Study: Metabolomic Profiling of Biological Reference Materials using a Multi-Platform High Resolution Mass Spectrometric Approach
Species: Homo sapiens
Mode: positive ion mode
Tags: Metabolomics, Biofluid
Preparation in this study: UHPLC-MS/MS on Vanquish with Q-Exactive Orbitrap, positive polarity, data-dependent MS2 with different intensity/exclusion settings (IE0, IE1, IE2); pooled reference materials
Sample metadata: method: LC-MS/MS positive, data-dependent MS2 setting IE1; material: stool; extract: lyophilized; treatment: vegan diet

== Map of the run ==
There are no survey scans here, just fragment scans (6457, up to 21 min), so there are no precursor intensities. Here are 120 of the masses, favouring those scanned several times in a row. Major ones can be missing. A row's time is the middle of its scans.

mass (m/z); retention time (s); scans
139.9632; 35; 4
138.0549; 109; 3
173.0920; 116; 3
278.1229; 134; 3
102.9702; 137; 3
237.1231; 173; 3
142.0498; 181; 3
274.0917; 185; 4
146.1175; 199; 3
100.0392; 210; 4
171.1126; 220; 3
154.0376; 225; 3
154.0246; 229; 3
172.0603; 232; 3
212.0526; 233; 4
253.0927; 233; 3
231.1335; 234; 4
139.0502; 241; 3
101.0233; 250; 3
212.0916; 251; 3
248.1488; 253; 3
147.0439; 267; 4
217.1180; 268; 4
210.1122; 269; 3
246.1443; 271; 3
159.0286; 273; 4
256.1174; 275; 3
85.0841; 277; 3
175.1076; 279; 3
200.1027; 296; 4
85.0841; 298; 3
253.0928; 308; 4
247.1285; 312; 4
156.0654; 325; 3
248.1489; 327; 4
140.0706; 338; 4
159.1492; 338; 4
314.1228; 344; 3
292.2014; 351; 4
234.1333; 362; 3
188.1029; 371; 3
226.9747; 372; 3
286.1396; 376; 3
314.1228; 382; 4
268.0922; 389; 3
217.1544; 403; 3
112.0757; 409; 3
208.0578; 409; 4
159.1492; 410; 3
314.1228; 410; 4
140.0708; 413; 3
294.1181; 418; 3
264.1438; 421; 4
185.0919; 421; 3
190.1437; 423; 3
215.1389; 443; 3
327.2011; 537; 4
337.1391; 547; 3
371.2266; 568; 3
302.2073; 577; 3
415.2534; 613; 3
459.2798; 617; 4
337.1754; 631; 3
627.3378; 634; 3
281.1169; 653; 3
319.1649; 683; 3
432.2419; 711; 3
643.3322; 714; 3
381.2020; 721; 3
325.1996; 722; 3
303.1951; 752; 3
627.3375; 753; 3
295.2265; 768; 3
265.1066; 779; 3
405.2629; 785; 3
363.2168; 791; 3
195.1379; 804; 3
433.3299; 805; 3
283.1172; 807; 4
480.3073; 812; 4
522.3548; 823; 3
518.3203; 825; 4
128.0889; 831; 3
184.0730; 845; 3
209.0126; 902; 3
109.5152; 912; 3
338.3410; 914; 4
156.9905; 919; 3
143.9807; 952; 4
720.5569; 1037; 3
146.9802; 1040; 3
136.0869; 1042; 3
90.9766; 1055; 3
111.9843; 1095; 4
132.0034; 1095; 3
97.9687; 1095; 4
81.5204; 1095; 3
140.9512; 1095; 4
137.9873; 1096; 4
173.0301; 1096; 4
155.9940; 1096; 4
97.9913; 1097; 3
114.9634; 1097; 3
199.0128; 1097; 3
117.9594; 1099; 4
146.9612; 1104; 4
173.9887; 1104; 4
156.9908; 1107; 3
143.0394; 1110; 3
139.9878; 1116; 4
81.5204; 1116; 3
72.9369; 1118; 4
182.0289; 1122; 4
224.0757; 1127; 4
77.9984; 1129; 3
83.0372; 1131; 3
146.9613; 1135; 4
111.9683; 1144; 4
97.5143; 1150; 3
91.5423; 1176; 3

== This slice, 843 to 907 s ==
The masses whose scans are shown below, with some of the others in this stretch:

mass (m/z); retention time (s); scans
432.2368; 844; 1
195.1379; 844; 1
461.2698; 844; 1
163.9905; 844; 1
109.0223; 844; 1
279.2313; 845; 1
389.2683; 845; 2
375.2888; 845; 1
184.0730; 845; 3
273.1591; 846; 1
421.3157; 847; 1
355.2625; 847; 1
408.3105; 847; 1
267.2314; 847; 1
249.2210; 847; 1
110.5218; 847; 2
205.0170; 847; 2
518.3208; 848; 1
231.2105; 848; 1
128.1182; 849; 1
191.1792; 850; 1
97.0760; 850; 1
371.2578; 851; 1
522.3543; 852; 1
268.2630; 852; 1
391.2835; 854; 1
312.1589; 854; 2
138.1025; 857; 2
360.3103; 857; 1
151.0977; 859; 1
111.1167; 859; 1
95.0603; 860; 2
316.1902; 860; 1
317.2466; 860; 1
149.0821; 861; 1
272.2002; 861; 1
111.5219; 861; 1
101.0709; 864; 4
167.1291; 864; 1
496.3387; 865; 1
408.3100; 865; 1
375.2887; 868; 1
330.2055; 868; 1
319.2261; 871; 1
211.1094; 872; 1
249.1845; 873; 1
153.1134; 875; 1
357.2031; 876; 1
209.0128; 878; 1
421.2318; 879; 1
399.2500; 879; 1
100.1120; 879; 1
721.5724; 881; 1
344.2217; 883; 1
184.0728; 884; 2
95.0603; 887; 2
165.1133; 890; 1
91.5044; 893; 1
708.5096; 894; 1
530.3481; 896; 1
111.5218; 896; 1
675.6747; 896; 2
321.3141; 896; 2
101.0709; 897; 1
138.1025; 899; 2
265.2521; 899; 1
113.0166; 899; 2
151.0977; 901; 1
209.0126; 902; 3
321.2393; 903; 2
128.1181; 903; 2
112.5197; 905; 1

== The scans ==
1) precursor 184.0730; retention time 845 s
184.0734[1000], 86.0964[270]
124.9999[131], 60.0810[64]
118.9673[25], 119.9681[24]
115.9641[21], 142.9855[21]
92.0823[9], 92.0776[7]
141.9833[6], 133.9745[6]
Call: Ion formula C5H15NO4P+; adduct and structure open. May be an in-source fragment. Estimated probability 1.00.
Annotated peaks:
m/z 60.0810 C3H10N+
m/z 86.0964 C5H12N+ (H3PO4 lost)
m/z 124.9999 C2H6O4P+ (C3H9N lost)
m/z 184.0734 C5H15NO4P+ (precursor)

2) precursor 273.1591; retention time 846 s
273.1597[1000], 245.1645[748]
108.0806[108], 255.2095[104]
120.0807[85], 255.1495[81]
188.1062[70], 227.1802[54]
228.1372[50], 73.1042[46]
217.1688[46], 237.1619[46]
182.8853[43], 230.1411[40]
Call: Ion C16H21N2O2+, likely [M+H]+ of C16H20N2O2; structure open. Estimated probability 0.80.
Structure candidates for C16H20N2O2 [M+H]+, most likely first:
CCc1c(C=O)[nH]c(C=C2NC(=O)C(C)=C2C)c1CC, p=0.07
CCC1=C(C)C(=O)NC1=Cc1[nH]c(C=O)c(CC)c1C, p=0.07
CCc1c(C=O)[nH]c(-c2[nH]c(C=O)c(CC)c2C)c1C, p=0.03
other, p=0.83
Annotated peaks:
m/z 108.0806 C7H10N+
m/z 120.0807 C8H10N+
m/z 188.1062 C12H14NO+ (C4H7NO lost)
m/z 228.1372 C15H18NO+ (CH3NO lost)
m/z 245.1645 C15H21N2O+ (CO lost)
m/z 255.1495 C16H19N2O+ (H2O lost)
m/z 273.1597 C16H21N2O2+ (precursor)

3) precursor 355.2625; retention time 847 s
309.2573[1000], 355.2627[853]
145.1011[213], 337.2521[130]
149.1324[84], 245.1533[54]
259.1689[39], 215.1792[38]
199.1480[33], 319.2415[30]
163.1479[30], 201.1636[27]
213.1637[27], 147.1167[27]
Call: Ion formula C24H35O2+; adduct and structure open. Estimated probability 1.00.
Annotated peaks:
m/z 145.1011 C11H13+
m/z 149.1324 C11H17+
m/z 245.1533 C16H21O2+
m/z 309.2573 C23H33+ (CH2O2 lost)
m/z 337.2521 C24H33O+ (H2O lost)
m/z 355.2627 C24H35O2+ (precursor)

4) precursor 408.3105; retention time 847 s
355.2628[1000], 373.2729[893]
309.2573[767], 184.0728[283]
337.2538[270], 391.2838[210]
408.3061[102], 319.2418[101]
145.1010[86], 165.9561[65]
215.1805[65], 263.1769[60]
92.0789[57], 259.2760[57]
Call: [M+NH4]+ of C24H38O4. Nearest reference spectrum 12-Ketolithocholic acid, CC(CCC(=O)O)C1CCC2C3CCC4CC(O)CCC4(C)C3CC(=O)C12C; the fit is partial, so an isomer is as likely.
Annotated peaks:
m/z 309.2573 C23H33+
m/z 355.2628 C24H35O2+ (2 H2O + NH3 lost)
m/z 373.2729 C24H37O3+ (H2O + NH3 lost)
m/z 391.2838 C24H39O4+ (NH3 lost)
m/z 408.3061 C24H42NO4+ (precursor)

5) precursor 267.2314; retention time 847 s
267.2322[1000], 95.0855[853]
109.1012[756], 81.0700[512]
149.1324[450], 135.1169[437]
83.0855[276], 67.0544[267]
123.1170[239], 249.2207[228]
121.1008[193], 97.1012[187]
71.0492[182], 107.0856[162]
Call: Ion formula C17H31O2+; adduct and structure open. Estimated probability 0.99.
Annotated peaks:
m/z 67.0544 C5H7+
m/z 71.0492 C4H7O+
m/z 81.0700 C6H9+
m/z 83.0855 C6H11+
m/z 95.0855 C7H11+
m/z 97.1012 C7H13+
m/z 107.0856 C8H11+
m/z 109.1012 C8H13+
m/z 121.1008 C9H13+
m/z 123.1170 C9H15+
m/z 135.1169 C10H15+
m/z 149.1324 C11H17+
m/z 249.2207 C17H29O+ (H2O lost)
m/z 267.2322 C17H31O2+ (precursor)

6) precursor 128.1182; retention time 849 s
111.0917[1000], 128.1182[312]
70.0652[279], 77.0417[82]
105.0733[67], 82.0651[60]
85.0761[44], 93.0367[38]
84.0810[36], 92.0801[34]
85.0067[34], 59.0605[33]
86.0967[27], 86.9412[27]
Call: Ion formula C6H14N3+; adduct and structure open. Estimated probability 1.00.
Annotated peaks:
m/z 70.0652 C4H8N+ (C2H6N2 lost)
m/z 82.0651 C5H8N+ (CH6N2 lost)
m/z 85.0761 C4H9N2+ (C2H5N lost)
m/z 111.0917 C6H11N2+ (NH3 lost)
m/z 128.1182 C6H14N3+ (precursor)

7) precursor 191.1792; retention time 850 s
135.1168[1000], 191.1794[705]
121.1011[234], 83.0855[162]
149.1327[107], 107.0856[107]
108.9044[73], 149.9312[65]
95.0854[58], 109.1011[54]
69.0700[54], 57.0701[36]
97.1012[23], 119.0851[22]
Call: Ion formula C14H23+; adduct and structure open. Estimated probability 1.00.
Annotated peaks:
m/z 69.0700 C5H9+
m/z 83.0855 C6H11+
m/z 95.0854 C7H11+ (C7H12 lost)
m/z 107.0856 C8H11+ (C6H12 lost)
m/z 109.1011 C8H13+ (C6H10 lost)
m/z 121.1011 C9H13+ (C5H10 lost)
m/z 135.1168 C10H15+ (C4H8 lost)
m/z 149.1327 C11H17+ (C3H6 lost)
m/z 191.1794 C14H23+ (precursor)

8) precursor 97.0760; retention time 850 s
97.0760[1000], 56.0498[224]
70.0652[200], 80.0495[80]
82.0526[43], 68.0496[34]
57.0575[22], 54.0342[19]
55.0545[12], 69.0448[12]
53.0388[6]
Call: Ion formula C5H9N2+; adduct and structure open. Estimated probability 1.00.
Annotated peaks:
m/z 54.0342 C3H4N+ (C2H5N lost)
m/z 55.0545 C4H7+ (CH2N2 lost)
m/z 56.0498 C3H6N+ (C2H3N lost)
m/z 68.0496 C4H6N+ (CH3N lost)
m/z 69.0448 C3H5N2+ (C2H4 lost)
m/z 70.0652 C4H8N+ (HCN lost)
m/z 80.0495 C5H6N+ (NH3 lost)
m/z 97.0760 C5H9N2+ (precursor)

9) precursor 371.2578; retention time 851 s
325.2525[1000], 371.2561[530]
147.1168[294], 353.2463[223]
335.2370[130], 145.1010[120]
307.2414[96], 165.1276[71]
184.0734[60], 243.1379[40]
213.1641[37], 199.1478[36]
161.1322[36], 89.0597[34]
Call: Ion formula C24H35O3+; adduct and structure open. Estimated probability 1.00.
Annotated peaks:
m/z 145.1010 C11H13+
m/z 147.1168 C11H15+
m/z 165.1276 C11H17O+
m/z 243.1379 C16H19O2+
m/z 307.2414 C23H31+ (CH2O2 + H2O lost)
m/z 325.2525 C23H33O+ (CH2O2 lost)
m/z 335.2370 C24H31O+ (2 H2O lost)
m/z 353.2463 C24H33O2+ (H2O lost)
m/z 371.2561 C24H35O3+ (precursor)

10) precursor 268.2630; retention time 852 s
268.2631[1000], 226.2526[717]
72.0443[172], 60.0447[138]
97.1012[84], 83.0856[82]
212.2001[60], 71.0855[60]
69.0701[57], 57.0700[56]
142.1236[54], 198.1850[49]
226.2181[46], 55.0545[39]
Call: Tentative composition C17H34NO+. This spectrum alone may not be enough to confirm it. Estimated probability 0.70.
Annotated peaks:
m/z 55.0545 C4H7+
m/z 57.0700 C4H9+
m/z 60.0447 C2H6NO+
m/z 69.0701 C5H9+
m/z 71.0855 C5H11+
m/z 72.0443 C3H6NO+
m/z 83.0856 C6H11+
m/z 97.1012 C7H13+
m/z 198.1850 C12H24NO+ (C5H10 lost)
m/z 212.2001 C13H26NO+ (C4H8 lost)
m/z 226.2526 C15H32N+ (C2H2O lost)
m/z 268.2631 C17H34NO+ (precursor)

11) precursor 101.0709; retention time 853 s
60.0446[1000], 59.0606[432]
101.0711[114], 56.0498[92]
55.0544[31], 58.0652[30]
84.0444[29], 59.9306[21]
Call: Tentative composition C4H9N2O+. Estimated probability 0.69.
Annotated peaks:
m/z 56.0498 C3H6N+ (CH3NO lost)
m/z 59.0606 C2H7N2+ (C2H2O lost)
m/z 60.0446 C2H6NO+ (C2H3N lost)
m/z 101.0711 C4H9N2O+ (precursor)

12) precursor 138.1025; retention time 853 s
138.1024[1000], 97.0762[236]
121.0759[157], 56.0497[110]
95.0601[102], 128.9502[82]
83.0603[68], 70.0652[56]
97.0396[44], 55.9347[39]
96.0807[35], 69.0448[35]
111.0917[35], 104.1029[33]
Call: Ion formula C7H12N3+; adduct and structure open. Estimated probability 0.98.
Annotated peaks:
m/z 56.0497 C3H6N+ (C4H6N2 lost)
m/z 69.0448 C3H5N2+ (C4H7N lost)
m/z 70.0652 C4H8N+ (C3H4N2 lost)
m/z 83.0603 C4H7N2+ (C3H5N lost)
m/z 95.0601 C5H7N2+ (C2H5N lost)
m/z 96.0807 C6H10N+ (CH2N2 lost)
m/z 97.0762 C5H9N2+ (C2H3N lost)
m/z 111.0917 C6H11N2+ (HCN lost)
m/z 121.0759 C7H9N2+ (NH3 lost)
m/z 138.1024 C7H12N3+ (precursor)

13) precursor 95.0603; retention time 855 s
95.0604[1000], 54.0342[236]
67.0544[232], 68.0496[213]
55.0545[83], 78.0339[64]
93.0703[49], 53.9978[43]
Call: Ion formula C5H7N2+; adduct and structure open. Estimated probability 1.00.
Annotated peaks:
m/z 54.0342 C3H4N+ (C2H3N lost)
m/z 55.0545 C4H7+ (CN2 lost)
m/z 68.0496 C4H6N+ (HCN lost)
m/z 78.0339 C5H4N+ (NH3 lost)
m/z 95.0604 C5H7N2+ (precursor)

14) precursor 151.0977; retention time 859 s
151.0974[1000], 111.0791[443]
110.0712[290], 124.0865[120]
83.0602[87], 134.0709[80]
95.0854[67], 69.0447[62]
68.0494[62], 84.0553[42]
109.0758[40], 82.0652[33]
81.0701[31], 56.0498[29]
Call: Ion formula C7H11N4+; adduct and structure open. Estimated probability 0.99.
Annotated peaks:
m/z 56.0498 C3H6N+ (C4H5N3 lost)
m/z 68.0494 C4H6N+ (C3H5N3 lost)
m/z 69.0447 C3H5N2+ (C4H6N2 lost)
m/z 82.0652 C5H8N+ (C2H3N3 lost)
m/z 83.0602 C4H7N2+ (C3H4N2 lost)
m/z 84.0553 C3H6N3+ (C4H5N lost)
m/z 109.0758 C6H9N2+ (CH2N2 lost)
m/z 110.0712 C5H8N3+ (C2H3N lost)
m/z 124.0865 C6H10N3+ (HCN lost)
m/z 134.0709 C7H8N3+ (NH3 lost)
m/z 151.0974 C7H11N4+ (precursor)

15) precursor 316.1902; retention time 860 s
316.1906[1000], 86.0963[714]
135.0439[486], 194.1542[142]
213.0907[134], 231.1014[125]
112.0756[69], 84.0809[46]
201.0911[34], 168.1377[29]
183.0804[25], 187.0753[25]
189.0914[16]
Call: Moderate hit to piperettine, O=C(CCCCC=Cc1ccc2c(c1)OCO2)N1CCCCC1; C19H25NO3 as [M+H]+. The formula is firmer than the structure.
Annotated peaks:
m/z 84.0809 C5H10N+
m/z 86.0963 C5H12N+
m/z 112.0756 C6H10NO+
m/z 135.0439 C8H7O2+
m/z 187.0753 C12H11O2+
m/z 189.0914 C12H13O2+
m/z 194.1542 C12H20NO+
m/z 213.0907 C14H13O2+
m/z 231.1014 C14H15O3+ (C5H11N lost)
m/z 316.1906 C19H26NO3+ (precursor)

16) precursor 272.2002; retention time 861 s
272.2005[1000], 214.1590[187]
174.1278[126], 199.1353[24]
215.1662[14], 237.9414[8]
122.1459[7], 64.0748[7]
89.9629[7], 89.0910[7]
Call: Tentative composition C18H26NO+. Estimated probability 0.84.
Annotated peaks:
m/z 174.1278 C12H16N+ (C6H10O lost)
m/z 199.1353 C14H17N+•
m/z 214.1590 C15H20N+ (C3H6O lost)
m/z 272.2005 C18H26NO+ (precursor)

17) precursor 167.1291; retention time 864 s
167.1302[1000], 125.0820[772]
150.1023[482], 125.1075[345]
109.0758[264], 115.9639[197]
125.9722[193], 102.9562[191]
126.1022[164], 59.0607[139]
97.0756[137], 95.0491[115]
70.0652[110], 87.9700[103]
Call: Ion formula C8H15N4+; adduct and structure open. Estimated probability 0.99.
Annotated peaks:
m/z 59.0607 C2H7N2+
m/z 70.0652 C4H8N+ (C4H7N3 lost)
m/z 97.0756 C5H9N2+ (C3H6N2 lost)
m/z 109.0758 C6H9N2+ (C2H6N2 lost)
m/z 125.0820 C5H9N4+ (C3H6 lost)
m/z 125.1075 C7H13N2+ (CH2N2 lost)
m/z 126.1022 C6H12N3+ (C2H3N lost)
m/z 150.1023 C8H12N3+ (NH3 lost)
m/z 167.1302 C8H15N4+ (precursor)

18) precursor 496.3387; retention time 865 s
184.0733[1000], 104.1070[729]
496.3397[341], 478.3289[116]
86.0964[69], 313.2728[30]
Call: Fragments are those of a lysophosphatidylcholine. Mass fits LPC 16:0, C24H50NO7P, as [M+H]+. The spectrum gives chain length, not branching or attachment site.
Annotated peaks:
m/z 86.0964 C5H12N+
m/z 104.1070 C5H14NO+
m/z 184.0733 C5H15NO4P+
m/z 478.3289 C24H49NO6P+ (H2O lost)
m/z 496.3397 C24H51NO7P+ (precursor)

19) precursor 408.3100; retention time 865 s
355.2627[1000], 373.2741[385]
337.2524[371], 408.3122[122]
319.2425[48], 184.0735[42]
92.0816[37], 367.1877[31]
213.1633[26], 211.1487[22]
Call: Ion formula C24H42NO4+; adduct and structure open. Estimated probability 1.00. Likely class: Steroids and steroid derivatives.
Annotated peaks:
m/z 319.2425 C24H31+
m/z 337.2524 C24H33O+
m/z 355.2627 C24H35O2+ (2 H2O + NH3 lost)
m/z 373.2741 C24H37O3+ (H2O + NH3 lost)
m/z 408.3122 C24H42NO4+ (precursor)

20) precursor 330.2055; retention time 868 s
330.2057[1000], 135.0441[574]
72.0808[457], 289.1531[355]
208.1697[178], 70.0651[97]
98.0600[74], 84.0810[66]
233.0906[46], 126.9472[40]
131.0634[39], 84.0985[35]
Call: Tentatively Piperamide-C9:1, O=C(CCCCCCC=Cc1ccc2c(c1)OCO2)N1CCCC1 (C20H27NO3, [M+H]+). Estimated probability 0.69.
Structure candidates for C20H27NO3 [M+H]+, most likely first:
Piperamide-C9:1, O=C(CCCCCCC=Cc1ccc2c(c1)OCO2)N1CCCC1, p=0.69
other, p=0.31
Annotated peaks:
m/z 70.0651 C4H8N+
m/z 72.0808 C4H10N+
m/z 84.0810 C5H10N+
m/z 98.0600 C5H8NO+
m/z 135.0441 C8H7O2+
m/z 208.1697 C13H22NO+
m/z 330.2057 C20H28NO3+ (precursor)

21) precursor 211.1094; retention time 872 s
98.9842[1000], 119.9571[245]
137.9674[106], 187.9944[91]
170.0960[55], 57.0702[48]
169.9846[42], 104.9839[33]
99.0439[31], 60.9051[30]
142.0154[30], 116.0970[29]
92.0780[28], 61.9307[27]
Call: Ion C8H20O4P+, likely [M+H]+ of C8H19O4P; structure open. Estimated probability 0.94.
Annotated peaks:
m/z 57.0702 C4H9+
m/z 98.9842 H4O4P+

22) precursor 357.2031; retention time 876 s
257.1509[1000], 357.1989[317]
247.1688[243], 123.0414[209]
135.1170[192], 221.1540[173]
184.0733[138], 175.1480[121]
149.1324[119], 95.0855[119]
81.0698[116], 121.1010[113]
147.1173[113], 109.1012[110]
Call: Ion C20H30NaO4+, likely [M+Na]+ of C20H30O4; structure open. Estimated probability 0.97.
Annotated peaks:
m/z 81.0698 C6H9+
m/z 95.0855 C7H11+
m/z 109.1012 C8H13+
m/z 121.1010 C9H13+
m/z 123.0414 C5H8NaO2+
m/z 135.1170 C10H15+
m/z 147.1173 C11H15+
m/z 149.1324 C11H17+
m/z 175.1480 C13H19+
m/z 221.1540 C14H21O2+
m/z 247.1688 C16H23O2+
m/z 257.1509 C15H22NaO2+

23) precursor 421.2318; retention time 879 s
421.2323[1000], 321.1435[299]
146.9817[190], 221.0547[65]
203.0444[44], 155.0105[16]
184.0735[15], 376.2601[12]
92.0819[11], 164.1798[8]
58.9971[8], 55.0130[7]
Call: Ion C18H39NaO7P+, likely [M+Na]+ of C18H39O7P; structure open. Estimated probability 0.99.
Structure candidates for C18H39O7P [M+Na]+, most likely first:
Tri(butoxyethyl)phosphate, CCCCOCCOP(=O)(OCCOCCCC)OCCOCCCC, p=0.17
other, p=0.83
Annotated peaks:
m/z 146.9817 C2H5NaO4P+
m/z 203.0444 C6H13NaO4P+
m/z 221.0547 C6H15NaO5P+
m/z 321.1435 C12H27NaO6P+
m/z 421.2323 C18H39NaO7P+ (precursor)

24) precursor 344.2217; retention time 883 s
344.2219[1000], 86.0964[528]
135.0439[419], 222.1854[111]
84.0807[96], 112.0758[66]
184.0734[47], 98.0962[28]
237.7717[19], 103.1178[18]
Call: C21H29NO3, seen as [M+H]+. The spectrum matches Piperolein B, O=C(CCCCCCC=Cc1ccc2c(c1)OCO2)N1CCCCC1 (MSI level 2).
Annotated peaks:
m/z 84.0807 C5H10N+ tetrahydropyridinium (piperidine type)
m/z 86.0964 C5H12N+ from *N1CCCCC1
m/z 98.0962 C6H12N+
m/z 112.0758 C6H10NO+ from *C(=O)N1CCCCC1
m/z 135.0439 C8H7O2+
m/z 222.1854 C14H24NO+ from *C=CCCCCCCC(=O)N1CCCCC1
m/z 344.2219 C21H30NO3+ (precursor)

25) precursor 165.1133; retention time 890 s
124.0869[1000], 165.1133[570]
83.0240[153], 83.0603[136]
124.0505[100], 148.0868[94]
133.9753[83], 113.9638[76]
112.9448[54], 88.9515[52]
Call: Ion formula C8H13N4+; adduct and structure open. A better scan would help confirm this. Estimated probability 0.92.
Annotated peaks:
m/z 83.0603 C4H7N2+ (C4H6N2 lost)
m/z 124.0869 C6H10N3+ (C2H3N lost)
m/z 148.0868 C8H10N3+ (NH3 lost)
m/z 165.1133 C8H13N4+ (precursor)

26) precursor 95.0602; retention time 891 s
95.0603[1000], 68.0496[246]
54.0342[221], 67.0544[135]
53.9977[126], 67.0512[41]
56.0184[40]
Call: Ion formula C5H7N2+; adduct and structure open. Estimated probability 1.00.
Annotated peaks:
m/z 54.0342 C3H4N+ (C2H3N lost)
m/z 68.0496 C4H6N+ (HCN lost)
m/z 95.0603 C5H7N2+ (precursor)

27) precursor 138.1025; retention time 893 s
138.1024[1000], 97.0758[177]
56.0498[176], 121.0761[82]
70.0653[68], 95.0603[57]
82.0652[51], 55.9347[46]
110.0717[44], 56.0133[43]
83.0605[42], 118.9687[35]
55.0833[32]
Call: Ion formula C7H12N3+; adduct and structure open. Estimated probability 0.98.
Annotated peaks:
m/z 56.0498 C3H6N+ (C4H6N2 lost)
m/z 70.0653 C4H8N+ (C3H4N2 lost)
m/z 82.0652 C5H8N+ (C2H4N2 lost)
m/z 83.0605 C4H7N2+ (C3H5N lost)
m/z 95.0603 C5H7N2+ (C2H5N lost)
m/z 97.0758 C5H9N2+ (C2H3N lost)
m/z 110.0717 C5H8N3+ (C2H4 lost)
m/z 121.0761 C7H9N2+ (NH3 lost)
m/z 138.1024 C7H12N3+ (precursor)

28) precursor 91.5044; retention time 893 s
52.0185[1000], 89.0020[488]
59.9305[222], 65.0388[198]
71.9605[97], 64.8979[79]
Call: No annotation.

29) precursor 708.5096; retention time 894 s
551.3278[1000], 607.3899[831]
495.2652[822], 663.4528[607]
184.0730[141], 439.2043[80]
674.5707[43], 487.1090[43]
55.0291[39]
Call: Tentative composition C39H76KNO5P+. Another ion of the same compound would help confirm this. Estimated probability 0.67.
Annotated peaks:
m/z 495.2652 C25H45KO5P+
m/z 551.3278 C29H53KO5P+
m/z 607.3899 C33H61KO5P+
m/z 663.4528 C37H69KO5P+ (C2H7N lost)

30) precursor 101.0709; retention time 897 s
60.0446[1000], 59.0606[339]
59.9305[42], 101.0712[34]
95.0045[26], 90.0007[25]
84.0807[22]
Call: Ion formula C4H9N2O+; adduct and structure open. Estimated probability 1.00.
Annotated peaks:
m/z 59.0606 C2H7N2+ (C2H2O lost)
m/z 60.0446 C2H6NO+ (C2H3N lost)
m/z 101.0712 C4H9N2O+ (precursor)

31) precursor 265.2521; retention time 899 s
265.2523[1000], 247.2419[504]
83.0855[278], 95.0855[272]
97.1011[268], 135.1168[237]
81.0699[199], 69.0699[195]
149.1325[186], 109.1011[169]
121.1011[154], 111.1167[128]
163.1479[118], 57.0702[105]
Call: [M+H-H2O]+ of FA 18:1, C18H34O2; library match, given at the level the spectrum supports. The chain is known only by its carbons and double bonds.
Annotated peaks:
m/z 57.0702 C4H9+
m/z 69.0699 C5H9+
m/z 81.0699 C6H9+
m/z 83.0855 C6H11+
m/z 95.0855 C7H11+
m/z 97.1011 C7H13+
m/z 109.1011 C8H13+
m/z 111.1167 C8H15+
m/z 121.1011 C9H13+
m/z 135.1168 C10H15+
m/z 149.1325 C11H17+
m/z 163.1479 C12H19+
m/z 247.2419 C18H31+ (H2O lost)
m/z 265.2523 C18H33O+ (precursor)

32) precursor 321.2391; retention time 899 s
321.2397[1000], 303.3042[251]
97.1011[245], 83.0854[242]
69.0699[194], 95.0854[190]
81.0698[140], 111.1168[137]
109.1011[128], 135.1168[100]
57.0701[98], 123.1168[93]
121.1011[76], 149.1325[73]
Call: Tentative composition C18H34NaO3+. Estimated probability 0.50.
Annotated peaks:
m/z 57.0701 C4H9+
m/z 69.0699 C5H9+
m/z 81.0698 C6H9+
m/z 83.0854 C6H11+
m/z 95.0854 C7H11+
m/z 97.1011 C7H13+
m/z 109.1011 C8H13+
m/z 111.1168 C8H15+
m/z 121.1011 C9H13+
m/z 123.1168 C9H15+
m/z 135.1168 C10H15+
m/z 149.1325 C11H17+
m/z 321.2397 C18H34NaO3+ (precursor)

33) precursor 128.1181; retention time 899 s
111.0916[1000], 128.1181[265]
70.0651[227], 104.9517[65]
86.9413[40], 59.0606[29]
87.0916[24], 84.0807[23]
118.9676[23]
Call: Ion formula C6H14N3+; adduct and structure open. Estimated probability 1.00.
Structure candidates for C6H13N3 [M+H]+, most likely first:
(2-methyl-1,4,5,6-tetrahydropyrimidin-6-yl)methanamine, CC1=NCCC(CN)N1, p=0.11
3-(3-aminopropylamino)propanenitrile, N#CCCNCCCN, p=0.06
other, p=0.83
Annotated peaks:
m/z 70.0651 C4H8N+ (C2H6N2 lost)
m/z 111.0916 C6H11N2+ (NH3 lost)
m/z 128.1181 C6H14N3+ (precursor)

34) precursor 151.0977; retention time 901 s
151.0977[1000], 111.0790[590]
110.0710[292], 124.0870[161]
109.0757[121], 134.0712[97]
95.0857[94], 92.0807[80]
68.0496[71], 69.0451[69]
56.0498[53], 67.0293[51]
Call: Ion formula C7H11N4+; adduct and structure open. Estimated probability 1.00.
Annotated peaks:
m/z 56.0498 C3H6N+ (C4H5N3 lost)
m/z 67.0293 C3H3N2+ (C4H8N2 lost)
m/z 68.0496 C4H6N+ (C3H5N3 lost)
m/z 69.0451 C3H5N2+ (C4H6N2 lost)
m/z 109.0757 C6H9N2+ (CH2N2 lost)
m/z 110.0710 C5H8N3+ (C2H3N lost)
m/z 124.0870 C6H10N3+ (HCN lost)
m/z 134.0712 C7H8N3+ (NH3 lost)
m/z 151.0977 C7H11N4+ (precursor)

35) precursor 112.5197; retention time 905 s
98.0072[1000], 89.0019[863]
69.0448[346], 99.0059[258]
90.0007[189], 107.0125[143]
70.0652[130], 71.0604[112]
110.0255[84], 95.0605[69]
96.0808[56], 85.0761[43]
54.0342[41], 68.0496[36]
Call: No annotation.

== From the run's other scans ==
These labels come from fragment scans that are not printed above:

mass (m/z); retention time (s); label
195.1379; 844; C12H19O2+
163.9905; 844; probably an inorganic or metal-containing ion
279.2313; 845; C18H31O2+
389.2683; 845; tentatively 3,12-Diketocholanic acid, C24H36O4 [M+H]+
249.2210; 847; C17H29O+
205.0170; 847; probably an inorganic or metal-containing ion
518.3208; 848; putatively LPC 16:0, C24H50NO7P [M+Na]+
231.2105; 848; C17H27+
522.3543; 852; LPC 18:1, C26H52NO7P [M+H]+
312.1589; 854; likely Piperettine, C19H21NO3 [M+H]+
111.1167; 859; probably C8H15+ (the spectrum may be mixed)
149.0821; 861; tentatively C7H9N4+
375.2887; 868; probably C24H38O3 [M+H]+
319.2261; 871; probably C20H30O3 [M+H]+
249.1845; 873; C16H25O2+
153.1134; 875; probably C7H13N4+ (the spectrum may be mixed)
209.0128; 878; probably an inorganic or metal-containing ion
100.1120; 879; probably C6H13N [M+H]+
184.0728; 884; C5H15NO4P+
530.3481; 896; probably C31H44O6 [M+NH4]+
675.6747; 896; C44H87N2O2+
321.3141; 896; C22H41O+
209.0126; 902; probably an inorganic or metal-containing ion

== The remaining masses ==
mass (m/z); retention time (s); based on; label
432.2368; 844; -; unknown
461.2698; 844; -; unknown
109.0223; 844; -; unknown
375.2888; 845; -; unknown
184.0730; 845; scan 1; C5H15NO4P+
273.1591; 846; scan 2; probably C16H20N2O2 [M+H]+
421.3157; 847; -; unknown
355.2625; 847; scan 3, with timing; probably [M+H-2H2O]+ of the molecule that gives 408.3105 (tentatively 12-Ketolithocholic acid or an isomer)
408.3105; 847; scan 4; tentatively 12-Ketolithocholic acid or an isomer, C24H38O4 [M+NH4]+
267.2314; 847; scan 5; C17H31O2+
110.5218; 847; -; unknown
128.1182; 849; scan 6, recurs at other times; C6H14N3+ (perhaps background, or a peak's tail)
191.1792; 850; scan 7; C14H23+
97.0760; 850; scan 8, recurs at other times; C5H9N2+ (perhaps background, or a peak's tail)
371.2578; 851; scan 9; C24H35O3+
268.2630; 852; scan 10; tentatively C17H34NO+
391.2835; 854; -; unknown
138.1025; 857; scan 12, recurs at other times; C7H12N3+ (perhaps background, or a peak's tail)
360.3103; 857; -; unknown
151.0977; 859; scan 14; C7H11N4+
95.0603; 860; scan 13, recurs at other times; C5H7N2+ (perhaps background, or a peak's tail)
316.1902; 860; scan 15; tentatively piperettine or an isomer, C19H25NO3 [M+H]+
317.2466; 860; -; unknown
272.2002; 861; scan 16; tentatively C18H26NO+
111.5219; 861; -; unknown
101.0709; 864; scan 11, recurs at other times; tentatively C4H9N2O+ (perhaps background, or a peak's tail)
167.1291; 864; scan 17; C8H15N4+
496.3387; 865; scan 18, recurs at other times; LPC 16:0, C24H50NO7P [M+H]+ (perhaps background, or a peak's tail)
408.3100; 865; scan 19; C24H42NO4+
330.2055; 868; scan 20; tentatively Piperamide-C9:1, C20H27NO3 [M+H]+
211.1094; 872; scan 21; probably C8H19O4P [M+H]+
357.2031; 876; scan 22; probably C20H30O4 [M+Na]+
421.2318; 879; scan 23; probably C18H39O7P [M+Na]+
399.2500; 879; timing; probably [M+H]+ of the molecule that gives 421.2318 (C18H39O7P)
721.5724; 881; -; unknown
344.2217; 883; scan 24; putatively Piperolein B, C21H29NO3 [M+H]+
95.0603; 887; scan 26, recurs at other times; C5H7N2+ (perhaps background, or a peak's tail)
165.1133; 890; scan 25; probably C8H13N4+
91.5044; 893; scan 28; unknown
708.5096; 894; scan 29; tentatively C39H76KNO5P+
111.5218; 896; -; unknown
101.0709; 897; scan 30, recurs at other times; C4H9N2O+ (perhaps background, or a peak's tail)
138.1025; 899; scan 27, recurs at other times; C7H12N3+ (perhaps background, or a peak's tail)
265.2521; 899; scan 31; putatively FA 18:1, C18H34O2 [M+H-H2O]+
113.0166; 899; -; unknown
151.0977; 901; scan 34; C7H11N4+
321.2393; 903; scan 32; tentatively C18H34NaO3+
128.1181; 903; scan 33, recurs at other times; C6H14N3+ (perhaps background, or a peak's tail)
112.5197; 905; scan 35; unknown

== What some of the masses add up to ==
- At 847 s, 2 masses probably come from one molecule, tentatively 12-Ketolithocholic acid or an isomer (C24H38O4): 408.3105 [M+NH4]+ and 355.2625 [M+H-2H2O]+.
- At 879 s, 2 masses probably come from one molecule, C18H39O7P: 421.2318 [M+Na]+ and 399.2500 [M+H]+.